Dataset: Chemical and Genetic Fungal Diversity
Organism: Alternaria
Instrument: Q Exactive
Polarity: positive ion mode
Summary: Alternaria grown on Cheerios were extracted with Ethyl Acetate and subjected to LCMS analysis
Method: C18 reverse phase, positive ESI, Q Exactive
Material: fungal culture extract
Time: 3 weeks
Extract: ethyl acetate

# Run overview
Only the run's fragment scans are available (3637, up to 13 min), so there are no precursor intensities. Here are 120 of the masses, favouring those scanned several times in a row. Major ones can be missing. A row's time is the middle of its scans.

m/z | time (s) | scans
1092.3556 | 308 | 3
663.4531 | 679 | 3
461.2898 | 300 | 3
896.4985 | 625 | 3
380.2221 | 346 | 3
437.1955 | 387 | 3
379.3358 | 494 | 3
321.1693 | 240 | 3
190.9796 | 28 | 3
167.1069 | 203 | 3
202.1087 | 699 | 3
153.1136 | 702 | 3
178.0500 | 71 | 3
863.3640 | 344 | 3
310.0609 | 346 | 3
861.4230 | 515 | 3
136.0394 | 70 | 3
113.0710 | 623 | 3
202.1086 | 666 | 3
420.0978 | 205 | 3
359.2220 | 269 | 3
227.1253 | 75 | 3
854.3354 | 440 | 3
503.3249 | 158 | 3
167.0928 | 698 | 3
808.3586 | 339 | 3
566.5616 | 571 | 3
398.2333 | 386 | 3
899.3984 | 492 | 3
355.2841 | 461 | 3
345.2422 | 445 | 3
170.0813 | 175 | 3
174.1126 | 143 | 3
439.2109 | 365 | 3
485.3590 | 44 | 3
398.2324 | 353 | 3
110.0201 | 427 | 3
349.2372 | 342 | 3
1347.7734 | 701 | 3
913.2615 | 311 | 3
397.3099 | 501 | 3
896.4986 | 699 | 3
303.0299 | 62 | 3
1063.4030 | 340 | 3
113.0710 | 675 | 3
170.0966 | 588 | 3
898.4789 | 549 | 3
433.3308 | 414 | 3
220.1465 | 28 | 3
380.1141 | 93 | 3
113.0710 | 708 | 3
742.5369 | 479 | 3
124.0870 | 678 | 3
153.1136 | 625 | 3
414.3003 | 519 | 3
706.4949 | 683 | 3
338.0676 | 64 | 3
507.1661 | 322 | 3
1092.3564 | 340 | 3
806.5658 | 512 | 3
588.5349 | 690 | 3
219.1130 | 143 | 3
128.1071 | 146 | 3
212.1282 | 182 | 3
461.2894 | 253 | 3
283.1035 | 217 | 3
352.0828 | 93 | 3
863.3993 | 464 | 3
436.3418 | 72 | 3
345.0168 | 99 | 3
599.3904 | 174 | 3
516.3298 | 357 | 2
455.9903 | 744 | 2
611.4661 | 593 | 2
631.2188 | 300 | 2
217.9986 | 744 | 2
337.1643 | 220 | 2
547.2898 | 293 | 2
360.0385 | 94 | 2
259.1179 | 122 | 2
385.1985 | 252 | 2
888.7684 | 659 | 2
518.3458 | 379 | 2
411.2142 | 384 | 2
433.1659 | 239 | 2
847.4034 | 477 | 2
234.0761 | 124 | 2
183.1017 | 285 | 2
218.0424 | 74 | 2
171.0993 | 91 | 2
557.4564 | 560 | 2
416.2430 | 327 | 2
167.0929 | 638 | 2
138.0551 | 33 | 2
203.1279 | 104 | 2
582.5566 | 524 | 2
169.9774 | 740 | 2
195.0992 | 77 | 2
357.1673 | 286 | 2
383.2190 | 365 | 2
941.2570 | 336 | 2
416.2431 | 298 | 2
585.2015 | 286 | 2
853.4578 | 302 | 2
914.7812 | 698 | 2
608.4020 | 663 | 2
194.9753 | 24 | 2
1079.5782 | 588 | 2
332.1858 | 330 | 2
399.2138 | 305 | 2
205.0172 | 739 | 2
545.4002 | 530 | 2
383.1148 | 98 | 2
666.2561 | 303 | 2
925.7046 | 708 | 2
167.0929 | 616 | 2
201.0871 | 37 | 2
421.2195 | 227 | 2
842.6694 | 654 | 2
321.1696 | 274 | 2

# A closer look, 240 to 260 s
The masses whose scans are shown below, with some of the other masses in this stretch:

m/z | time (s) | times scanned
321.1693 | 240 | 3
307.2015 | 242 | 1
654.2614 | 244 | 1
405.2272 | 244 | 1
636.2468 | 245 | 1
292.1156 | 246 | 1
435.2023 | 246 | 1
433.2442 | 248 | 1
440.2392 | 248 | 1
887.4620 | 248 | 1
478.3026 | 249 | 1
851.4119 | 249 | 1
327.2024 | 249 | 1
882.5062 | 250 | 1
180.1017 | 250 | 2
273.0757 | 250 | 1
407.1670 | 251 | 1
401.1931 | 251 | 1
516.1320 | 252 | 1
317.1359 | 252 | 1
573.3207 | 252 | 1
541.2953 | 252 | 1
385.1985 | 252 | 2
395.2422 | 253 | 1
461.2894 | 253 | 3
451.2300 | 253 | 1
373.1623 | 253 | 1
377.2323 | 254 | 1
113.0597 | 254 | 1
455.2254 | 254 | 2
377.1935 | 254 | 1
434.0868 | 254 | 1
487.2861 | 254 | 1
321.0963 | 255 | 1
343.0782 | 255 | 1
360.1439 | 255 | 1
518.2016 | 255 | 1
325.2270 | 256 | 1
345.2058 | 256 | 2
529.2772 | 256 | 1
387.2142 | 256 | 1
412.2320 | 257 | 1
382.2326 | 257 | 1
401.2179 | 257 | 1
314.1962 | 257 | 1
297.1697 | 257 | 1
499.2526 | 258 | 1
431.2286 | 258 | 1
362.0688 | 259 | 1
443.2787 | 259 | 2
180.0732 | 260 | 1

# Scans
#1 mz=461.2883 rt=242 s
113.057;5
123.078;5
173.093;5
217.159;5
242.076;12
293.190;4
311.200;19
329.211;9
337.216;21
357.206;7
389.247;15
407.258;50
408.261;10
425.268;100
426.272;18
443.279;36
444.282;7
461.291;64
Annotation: Ion C27H41O6+, likely [M+H]+ of C27H40O6; structure open. (p = 0.79). Likely class: Steroids and steroid derivatives.
Fragment ions: 461.291 C27H41O6+ precursor | 443.279 C27H39O5+ (H2O lost) | 425.268 C27H37O4+ (2 H2O lost) | 407.258 C27H35O3+ (3 H2O lost) | 389.247 C27H33O2+ | 357.206 C22H29O4+ | 329.211 C21H29O3+ | 311.200 C21H27O2+ | 217.159 C15H21O+

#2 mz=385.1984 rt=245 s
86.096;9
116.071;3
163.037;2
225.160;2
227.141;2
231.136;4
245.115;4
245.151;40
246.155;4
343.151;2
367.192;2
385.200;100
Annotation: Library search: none. No confident formula. Small ions: 116.071 C5H10NO2+, 86.096 C5H12N+.

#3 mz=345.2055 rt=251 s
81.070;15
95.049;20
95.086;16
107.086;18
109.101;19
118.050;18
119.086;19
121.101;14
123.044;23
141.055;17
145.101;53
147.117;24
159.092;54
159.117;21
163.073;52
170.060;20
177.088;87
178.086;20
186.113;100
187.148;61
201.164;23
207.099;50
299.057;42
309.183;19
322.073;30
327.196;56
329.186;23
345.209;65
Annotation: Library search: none. No confident formula. Losses from the precursor: H2O to 327.196. Small ions: 159.117 C12H15+, 159.092 C10H11N2+, 147.117 C11H15+, 145.101 C11H13+, 141.055 C7H9O3+, 123.044 C7H7O2+, 121.101 C9H13+, 119.086 C9H11+, 118.050 C4H8NO3+, 109.101 C8H13+, 107.086 C8H11+, 95.086 C7H11+, 95.049 C6H7O+, 81.070 C6H9+.

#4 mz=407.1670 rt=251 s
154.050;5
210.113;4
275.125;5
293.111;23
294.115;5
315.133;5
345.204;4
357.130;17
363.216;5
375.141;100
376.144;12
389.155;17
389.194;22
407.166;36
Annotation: Tentative composition C19H28NaO8+. A better scan would help confirm this. (p = 0.81).
Fragment ions: 407.166 C19H28NaO8+ precursor | 375.141 C18H24NaO7+ (CH4O lost) | 275.125 C14H20NaO4+

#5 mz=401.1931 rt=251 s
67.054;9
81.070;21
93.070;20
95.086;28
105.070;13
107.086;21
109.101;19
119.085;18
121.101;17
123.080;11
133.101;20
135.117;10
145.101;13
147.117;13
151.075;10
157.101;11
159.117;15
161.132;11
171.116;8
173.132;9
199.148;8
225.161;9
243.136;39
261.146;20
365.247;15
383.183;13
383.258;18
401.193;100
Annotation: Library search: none. No confident formula. Losses from the precursor: H2O to 383.183, C6H8O6 to 225.161. Small ions: 173.132 C13H17+, 171.116 C13H15+, 161.132 C12H17+, 159.117 C12H15+, 157.101 C12H13+, 147.117 C11H15+, 145.101 C11H13+, 135.117 C10H15+, 133.101 C10H13+, 123.080 C8H11O+, 121.101 C9H13+, 119.085 C9H11+, 109.101 C8H13+, 107.086 C8H11+, 105.070 C8H9+, 95.086 C7H11+, 93.070 C7H9+, 81.070 C6H9+, 67.054 C5H7+.

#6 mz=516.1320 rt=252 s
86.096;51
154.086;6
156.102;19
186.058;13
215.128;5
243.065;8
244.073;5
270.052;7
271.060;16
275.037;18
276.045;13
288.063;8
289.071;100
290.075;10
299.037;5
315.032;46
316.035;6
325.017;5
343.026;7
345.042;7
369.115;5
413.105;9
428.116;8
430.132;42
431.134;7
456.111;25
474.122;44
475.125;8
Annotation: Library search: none. Candidate ion formulas, none certain: C25H26NO9S+ 0.72. Assuming C25H26NO9S+: fragment formulas: 474.122 C23H24NO8S+, 456.111 C23H22NO7S+, 430.132 C22H24NO6S+, 428.116 C22H22NO6S+, 413.105 C22H21O6S+, 369.115 C21H21O4S+, 345.042 C17H13O6S+, 343.026 C17H11O6S+, 325.017 C17H9O5S+, 315.032 C16H11O5S+, 299.037 C16H11O4S+, 289.071 C15H13O6+, 275.037 C14H11O4S+, 271.060 C15H11O5+, 243.065 C14H11O4+, 215.128 C11H19O4+, 186.058 C8H12NO2S+, 156.102 C8H14NO2+, 154.086 C8H12NO2+, 86.096 C5H12N+. Losses from the precursor: C2H2O to 474.122, C2H4O2 to 456.111, C3H2O3 to 430.132.

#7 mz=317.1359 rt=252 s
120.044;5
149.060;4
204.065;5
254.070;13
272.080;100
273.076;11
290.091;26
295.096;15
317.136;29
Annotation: Tentative composition C16H22NaO5+. This ion alone may not settle the call. Much of the strong signal is not assigned to this ion.

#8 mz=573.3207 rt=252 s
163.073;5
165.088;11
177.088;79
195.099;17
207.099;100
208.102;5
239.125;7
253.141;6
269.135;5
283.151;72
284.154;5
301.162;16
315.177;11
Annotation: Tentative composition C36H45O6+. This ion alone may not settle the call. Much of the strong signal is not assigned to this ion.

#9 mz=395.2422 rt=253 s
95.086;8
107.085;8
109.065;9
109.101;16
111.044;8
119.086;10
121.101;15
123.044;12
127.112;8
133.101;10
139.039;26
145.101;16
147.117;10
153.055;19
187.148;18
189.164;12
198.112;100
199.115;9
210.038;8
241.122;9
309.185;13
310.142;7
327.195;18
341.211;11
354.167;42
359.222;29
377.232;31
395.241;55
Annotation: Ion C22H35O6+, likely [M+H]+ of C22H34O6; structure open. A better scan would help confirm this. (p = 0.84).
Fragment ions: 395.241 C22H35O6+ precursor | 377.232 C22H33O5+ (H2O lost) | 359.222 C22H31O4+ (2 H2O lost) | 341.211 C22H29O3+ (3 H2O lost) | 327.195 C21H27O3+ | 309.185 C21H25O2+ | 189.164 C14H21+ | 187.148 C14H19+ | 153.055 C8H9O3+ | 147.117 C11H15+ | 145.101 C11H13+ | 139.039 C7H7O3+ | 133.101 C10H13+ | 127.112 C8H15O+ | 123.044 C7H7O2+ | 121.101 C9H13+ | 119.086 C9H11+ | 111.044 C6H7O2+ | 109.101 C8H13+ | 109.065 C7H9O+ | 107.085 C8H11+ | 95.086 C7H11+

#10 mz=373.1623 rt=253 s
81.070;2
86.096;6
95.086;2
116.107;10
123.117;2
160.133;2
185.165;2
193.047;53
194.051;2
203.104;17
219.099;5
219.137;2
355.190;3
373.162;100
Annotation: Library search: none. No confident formula. Small ions: 116.107 C6H14NO+, 86.096 C5H12N+.

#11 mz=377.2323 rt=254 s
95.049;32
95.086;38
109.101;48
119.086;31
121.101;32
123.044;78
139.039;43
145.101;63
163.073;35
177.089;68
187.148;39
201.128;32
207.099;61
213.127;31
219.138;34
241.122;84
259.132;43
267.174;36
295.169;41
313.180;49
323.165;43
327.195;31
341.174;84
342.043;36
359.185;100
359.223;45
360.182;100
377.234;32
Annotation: Ion C22H33O5+, likely [M+H]+ of C22H32O5; structure open. (p = 0.77).
Fragment ions: 377.234 C22H33O5+ precursor | 359.223 C22H31O4+ (H2O lost) | 327.195 C21H27O3+ | 313.180 C20H25O3+ | 295.169 C20H23O2+ | 267.174 C19H23O+ | 259.132 C16H19O3+ | 219.138 C14H19O2+ | 213.127 C15H17O+ | 201.128 C14H17O+ | 187.148 C14H19+ | 145.101 C11H13+ | 139.039 C7H7O3+ | 123.044 C7H7O2+ | 121.101 C9H13+ | 119.086 C9H11+ | 109.101 C8H13+ | 95.086 C7H11+ | 95.049 C6H7O+

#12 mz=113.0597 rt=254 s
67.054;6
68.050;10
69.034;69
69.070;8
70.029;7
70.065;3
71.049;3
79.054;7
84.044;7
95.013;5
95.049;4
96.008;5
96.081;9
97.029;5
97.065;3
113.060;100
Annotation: [M+H-H2O]+ of C6H10O3; best candidate, uncertain: (Hydroxyethyl)methacrylate, C=C(C)C(=O)OCCO. (p = 0.65).
Fragment ions: 113.060 C6H9O2+ precursor | 97.029 C5H5O2+ (CH4 lost) | 95.049 C6H7O+ (H2O lost) | 71.049 C4H7O+ (C2H2O lost) | 69.070 C5H9+ (CO2 lost) | 69.034 C4H5O+ (C2H4O lost) | 67.054 C5H7+ (CH2O2 lost)
Candidates for C6H10O3 [M+H-H2O]+, with the chance of each: (Hydroxyethyl)methacrylate, C=C(C)C(=O)OCCO: 65% | not listed: 35%

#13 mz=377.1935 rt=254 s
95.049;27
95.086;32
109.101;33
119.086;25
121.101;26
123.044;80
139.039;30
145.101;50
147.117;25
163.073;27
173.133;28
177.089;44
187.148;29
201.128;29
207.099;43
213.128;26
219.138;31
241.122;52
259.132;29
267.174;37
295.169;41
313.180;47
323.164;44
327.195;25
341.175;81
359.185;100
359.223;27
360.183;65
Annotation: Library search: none. No confident formula. Small ions: 173.133 C13H17+, 147.117 C11H15+, 145.101 C11H13+, 139.039 C7H7O3+, 123.044 C7H7O2+, 121.101 C9H13+, 119.086 C9H11+, 109.101 C8H13+, 95.086 C7H11+, 95.049 C6H7O+.

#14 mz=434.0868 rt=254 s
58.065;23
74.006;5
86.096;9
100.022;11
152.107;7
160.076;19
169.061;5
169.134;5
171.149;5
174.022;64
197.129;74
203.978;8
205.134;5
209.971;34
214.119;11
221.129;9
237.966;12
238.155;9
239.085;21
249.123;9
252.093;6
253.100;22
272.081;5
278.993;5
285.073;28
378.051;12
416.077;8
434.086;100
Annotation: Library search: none. Candidate ion formulas, none certain: C15H20N3O10S+ 0.86. The first would be C15H19N3O10S as [M+H]+. Assuming C15H20N3O10S+: fragments: 416.077 C15H18N3O9S+, 285.073 C11H13N2O7+, 253.100 C12H17N2O2S+, 249.123 C13H17N2O3+, 239.085 C11H15N2O2S+, 238.155 C12H20N3O2+, 237.966 C5H4NO8S+, 221.129 C12H17N2O2+, 214.119 C9H16N3O3+, 209.971 C4H4NO7S+, 205.134 C12H17N2O+, 197.129 C10H17N2O2+, 174.022 C6H8NO3S+, 169.134 C9H17N2O+, 169.061 C7H9N2O3+, 160.076 C10H10NO+, 152.107 C9H14NO+, 100.022 C4H6NS+, 86.096 C5H12N+, 74.006 C2H4NS+, 58.065 C3H8N+. Losses from the precursor: H2O to 416.077.

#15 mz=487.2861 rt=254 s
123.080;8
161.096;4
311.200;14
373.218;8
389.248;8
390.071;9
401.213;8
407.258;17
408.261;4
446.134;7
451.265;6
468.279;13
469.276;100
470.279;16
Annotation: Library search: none. No confident formula. Losses from the precursor: H2O to 469.276. Small ions: 123.080 C8H11O+.

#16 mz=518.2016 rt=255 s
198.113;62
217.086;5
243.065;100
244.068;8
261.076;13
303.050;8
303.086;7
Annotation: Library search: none. Candidate ion formulas, none certain: C26H32NO10+ 0.79. Assuming C26H32NO10+: assigned product ions: 303.086 C16H15O6+, 303.050 C15H11O7+, 261.076 C14H13O5+, 243.065 C14H11O4+, 217.086 C13H13O3+, 198.113 C10H16NO3+.

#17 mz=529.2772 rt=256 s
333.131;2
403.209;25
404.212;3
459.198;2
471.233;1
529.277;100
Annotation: Ion C28H42NaO8+, likely [M+Na]+ of C28H42O8; structure open. (p = 0.72).
Fragment ions: 529.277 C28H42NaO8+ precursor | 459.198 C23H32NaO8+ (C5H10 lost) | 403.209 C21H32NaO6+ | 333.131 C16H22NaO6+

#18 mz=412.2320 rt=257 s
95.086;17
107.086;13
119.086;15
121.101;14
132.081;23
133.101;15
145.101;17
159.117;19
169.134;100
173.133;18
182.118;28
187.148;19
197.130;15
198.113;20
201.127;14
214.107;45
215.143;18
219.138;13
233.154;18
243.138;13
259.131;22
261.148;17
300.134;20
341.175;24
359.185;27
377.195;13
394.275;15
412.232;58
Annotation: Composition C21H34NO7+; not identified further. A better scan would help confirm this. (p = 0.92).
Fragment ions: 412.232 C21H34NO7+ precursor | 377.195 C21H29O6+ (H2O + NH3 lost) | 359.185 C21H27O5+ (2 H2O + NH3 lost) | 341.175 C21H25O4+ | 261.148 C16H21O3+ | 233.154 C15H21O2+ | 219.138 C14H19O2+ | 215.143 C15H19O+ | 214.107 C10H16NO4+ | 201.127 C14H17O+ | 198.113 C10H16NO3+ | 187.148 C14H19+ | 182.118 C10H16NO2+ | 173.133 C13H17+ | 159.117 C12H15+ | 145.101 C11H13+ | 133.101 C10H13+ | 121.101 C9H13+ | 119.086 C9H11+ | 107.086 C8H11+ | 95.086 C7H11+

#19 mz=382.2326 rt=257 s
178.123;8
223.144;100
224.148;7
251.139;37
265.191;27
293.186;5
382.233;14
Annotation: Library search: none. Candidate ion formulas, none certain: C19H32N3O5+ 0.31.

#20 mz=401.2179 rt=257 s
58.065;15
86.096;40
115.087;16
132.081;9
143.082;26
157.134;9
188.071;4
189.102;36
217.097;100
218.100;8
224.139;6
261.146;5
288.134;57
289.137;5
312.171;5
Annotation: [M+H]+ of C21H28N4O4; a weak lead is CC(C)CC1NC(=O)C(C)NC(=O)CNC(=O)C(=Cc2ccccc2)N(C)C1=O or something close to it. (p = 0.51).
Fragment ions: 312.171 C18H22N3O2+ (C3H7NO2 lost) | 288.134 C15H18N3O3+ | 224.139 C11H18N3O2+ | 217.097 C12H13N2O2+ | 189.102 C11H13N2O+ | 188.071 C11H10NO2+ | 157.134 C8H17N2O+ | 143.082 C6H11N2O2+ | 132.081 C9H10N+ | 115.087 C5H11N2O+ | 86.096 C5H12N+ | 58.065 C3H8N+
Candidates for C21H28N4O4 [M+H]+, with the chance of each: CC(C)CC1NC(=O)C(C)NC(=O)CNC(=O)C(=Cc2ccccc2)N(C)C1=O: 22% | CCC(C)C1NC(=O)C(C)NC(=O)CNC(=O)C(=Cc2ccccc2)N(C)C1=O (in silico): 3% | not listed: 75%

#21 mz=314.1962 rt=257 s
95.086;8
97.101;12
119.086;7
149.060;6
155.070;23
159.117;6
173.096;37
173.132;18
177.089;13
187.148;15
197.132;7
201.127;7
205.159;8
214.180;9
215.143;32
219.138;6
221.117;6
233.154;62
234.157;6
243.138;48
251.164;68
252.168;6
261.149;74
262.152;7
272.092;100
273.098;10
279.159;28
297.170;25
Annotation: Ion C16H28NO5+, likely [M+NH4]+ of C16H24O5; structure open. (p = 0.99).
Fragment ions: 297.170 C16H25O5+ (NH3 lost) | 279.159 C16H23O4+ (H2O + NH3 lost) | 261.149 C16H21O3+ (2 H2O + NH3 lost) | 251.164 C15H23O3+ (CH5NO2 lost) | 243.138 C16H19O2+ | 233.154 C15H21O2+ | 221.117 C13H17O3+ | 219.138 C14H19O2+ | 215.143 C15H19O+ | 214.180 C12H24NO2+ | 205.159 C14H21O+ | 201.127 C14H17O+ | 197.132 C15H17+ | 187.148 C14H19+ | 173.132 C13H17+ | 159.117 C12H15+ | 155.070 C8H11O3+ | 149.060 C9H9O2+ | 119.086 C9H11+ | 97.101 C7H13+ | 95.086 C7H11+

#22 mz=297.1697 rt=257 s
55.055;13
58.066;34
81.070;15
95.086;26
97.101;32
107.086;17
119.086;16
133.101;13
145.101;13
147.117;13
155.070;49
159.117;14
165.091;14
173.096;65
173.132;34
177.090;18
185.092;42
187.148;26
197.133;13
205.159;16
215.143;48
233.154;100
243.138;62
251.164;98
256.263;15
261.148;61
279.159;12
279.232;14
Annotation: Comes out with scan 21, and together they fit one molecule, C16H24O5, as [M+NH4]+ there and [M+H]+ here. That would make the ion C16H25O5+.
Fragment ions: 279.159 C16H23O4+ (H2O lost) | 261.148 C16H21O3+ (2 H2O lost) | 251.164 C15H23O3+ (CH2O2 lost) | 243.138 C16H19O2+ (3 H2O lost) | 233.154 C15H21O2+ (CH2O2 + H2O lost) | 215.143 C15H19O+ | 205.159 C14H21O+ (C2H4O4 lost) | 197.133 C15H17+ | 187.148 C14H19+ | 173.132 C13H17+ | 165.091 C10H13O2+ | 159.117 C12H15+ | 155.070 C8H11O3+ | 147.117 C11H15+ | 145.101 C11H13+ | 133.101 C10H13+ | 119.086 C9H11+ | 107.086 C8H11+ | 97.101 C7H13+ | 95.086 C7H11+ | 81.070 C6H9+ | 55.055 C4H7+

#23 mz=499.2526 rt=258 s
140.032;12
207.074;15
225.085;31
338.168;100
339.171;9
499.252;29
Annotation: Tentative composition C24H36N4NaO6+. (p = 0.54).
Fragment ions: 499.252 C24H36N4NaO6+ precursor | 338.168 C14H25N3NaO5+ | 225.085 C8H14N2NaO4+ | 207.074 C8H12N2NaO3+ | 140.032 C4H7NNaO3+

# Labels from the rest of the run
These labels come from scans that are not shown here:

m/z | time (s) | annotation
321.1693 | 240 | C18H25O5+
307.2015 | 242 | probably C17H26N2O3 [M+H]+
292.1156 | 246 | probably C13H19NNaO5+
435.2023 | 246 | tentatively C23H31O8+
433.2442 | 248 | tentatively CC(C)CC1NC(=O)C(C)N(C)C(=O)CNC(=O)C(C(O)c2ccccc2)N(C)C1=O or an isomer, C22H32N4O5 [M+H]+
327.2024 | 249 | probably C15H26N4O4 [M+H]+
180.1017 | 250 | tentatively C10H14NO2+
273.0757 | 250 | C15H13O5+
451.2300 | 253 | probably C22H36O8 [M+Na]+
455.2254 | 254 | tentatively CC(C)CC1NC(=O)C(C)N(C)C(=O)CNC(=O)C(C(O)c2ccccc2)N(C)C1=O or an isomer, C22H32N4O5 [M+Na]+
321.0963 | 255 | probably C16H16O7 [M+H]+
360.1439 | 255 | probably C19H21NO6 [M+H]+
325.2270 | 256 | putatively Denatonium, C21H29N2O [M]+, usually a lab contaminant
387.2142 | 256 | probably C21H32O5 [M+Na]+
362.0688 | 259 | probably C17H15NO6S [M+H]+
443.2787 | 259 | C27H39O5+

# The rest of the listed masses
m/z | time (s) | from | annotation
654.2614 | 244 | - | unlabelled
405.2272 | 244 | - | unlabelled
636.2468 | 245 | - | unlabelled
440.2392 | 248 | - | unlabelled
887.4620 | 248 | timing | probably [2M+Na]+ of the molecule that gives 433.2442 (C22H32N4O5)
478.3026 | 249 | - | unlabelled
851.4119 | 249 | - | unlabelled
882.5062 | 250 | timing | probably [2M+NH4]+ of the molecule that gives 433.2442 (C22H32N4O5)
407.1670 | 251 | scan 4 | tentatively C19H28NaO8+
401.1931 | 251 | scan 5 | unlabelled
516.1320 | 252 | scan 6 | unlabelled
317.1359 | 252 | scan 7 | tentatively C16H22NaO5+ (the spectrum may be mixed)
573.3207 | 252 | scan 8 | tentatively C36H45O6+ (the spectrum may be mixed)
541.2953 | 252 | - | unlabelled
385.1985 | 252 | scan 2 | unlabelled
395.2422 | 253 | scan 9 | probably C22H34O6 [M+H]+
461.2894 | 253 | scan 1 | probably C27H40O6 [M+H]+
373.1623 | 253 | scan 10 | unlabelled
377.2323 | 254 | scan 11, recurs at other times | probably C22H32O5 [M+H]+ (perhaps background, or a peak's tail)
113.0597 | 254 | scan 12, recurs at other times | tentatively (Hydroxyethyl)methacrylate, C6H10O3 [M+H-H2O]+, usually a lab contaminant (perhaps background, or a peak's tail)
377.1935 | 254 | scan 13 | unlabelled
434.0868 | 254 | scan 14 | unlabelled
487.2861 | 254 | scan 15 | unlabelled
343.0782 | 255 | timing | probably [M+Na]+ of the molecule that gives 321.0963 (C16H16O7)
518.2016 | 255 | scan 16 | unlabelled
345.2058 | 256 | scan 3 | unlabelled
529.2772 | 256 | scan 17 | probably C28H42O8 [M+Na]+
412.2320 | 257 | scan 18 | probably C21H34NO7+
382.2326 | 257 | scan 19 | unlabelled
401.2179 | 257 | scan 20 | tentatively CC(C)CC1NC(=O)C(C)NC(=O)CNC(=O)C(=Cc2ccccc2)N(C)C1=O or an isomer, C21H28N4O4 [M+H]+
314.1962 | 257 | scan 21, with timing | probably [M+NH4]+ of the molecule that gives 297.1697 (C16H24O5)
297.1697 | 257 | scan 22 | probably C16H24O5 [M+H]+
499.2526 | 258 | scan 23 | tentatively C24H36N4NaO6+
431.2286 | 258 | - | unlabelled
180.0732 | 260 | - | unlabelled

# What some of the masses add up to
- At 248 s, 3 masses probably come from one molecule, tentatively CC(C)CC1NC(=O)C(C)N(C)C(=O)CNC(=O)C(C(O)c2ccccc2)N(C)C1=O or an isomer (C22H32N4O5): 433.2442 [M+H]+, 887.4620 [2M+Na]+ and 882.5062 [2M+NH4]+.
- At 255 s, 2 masses probably come from one molecule, C16H16O7: 321.0963 [M+H]+ and 343.0782 [M+Na]+.
- At 257 s, 2 masses probably come from one molecule, C16H24O5: 297.1697 [M+H]+ and 314.1962 [M+NH4]+.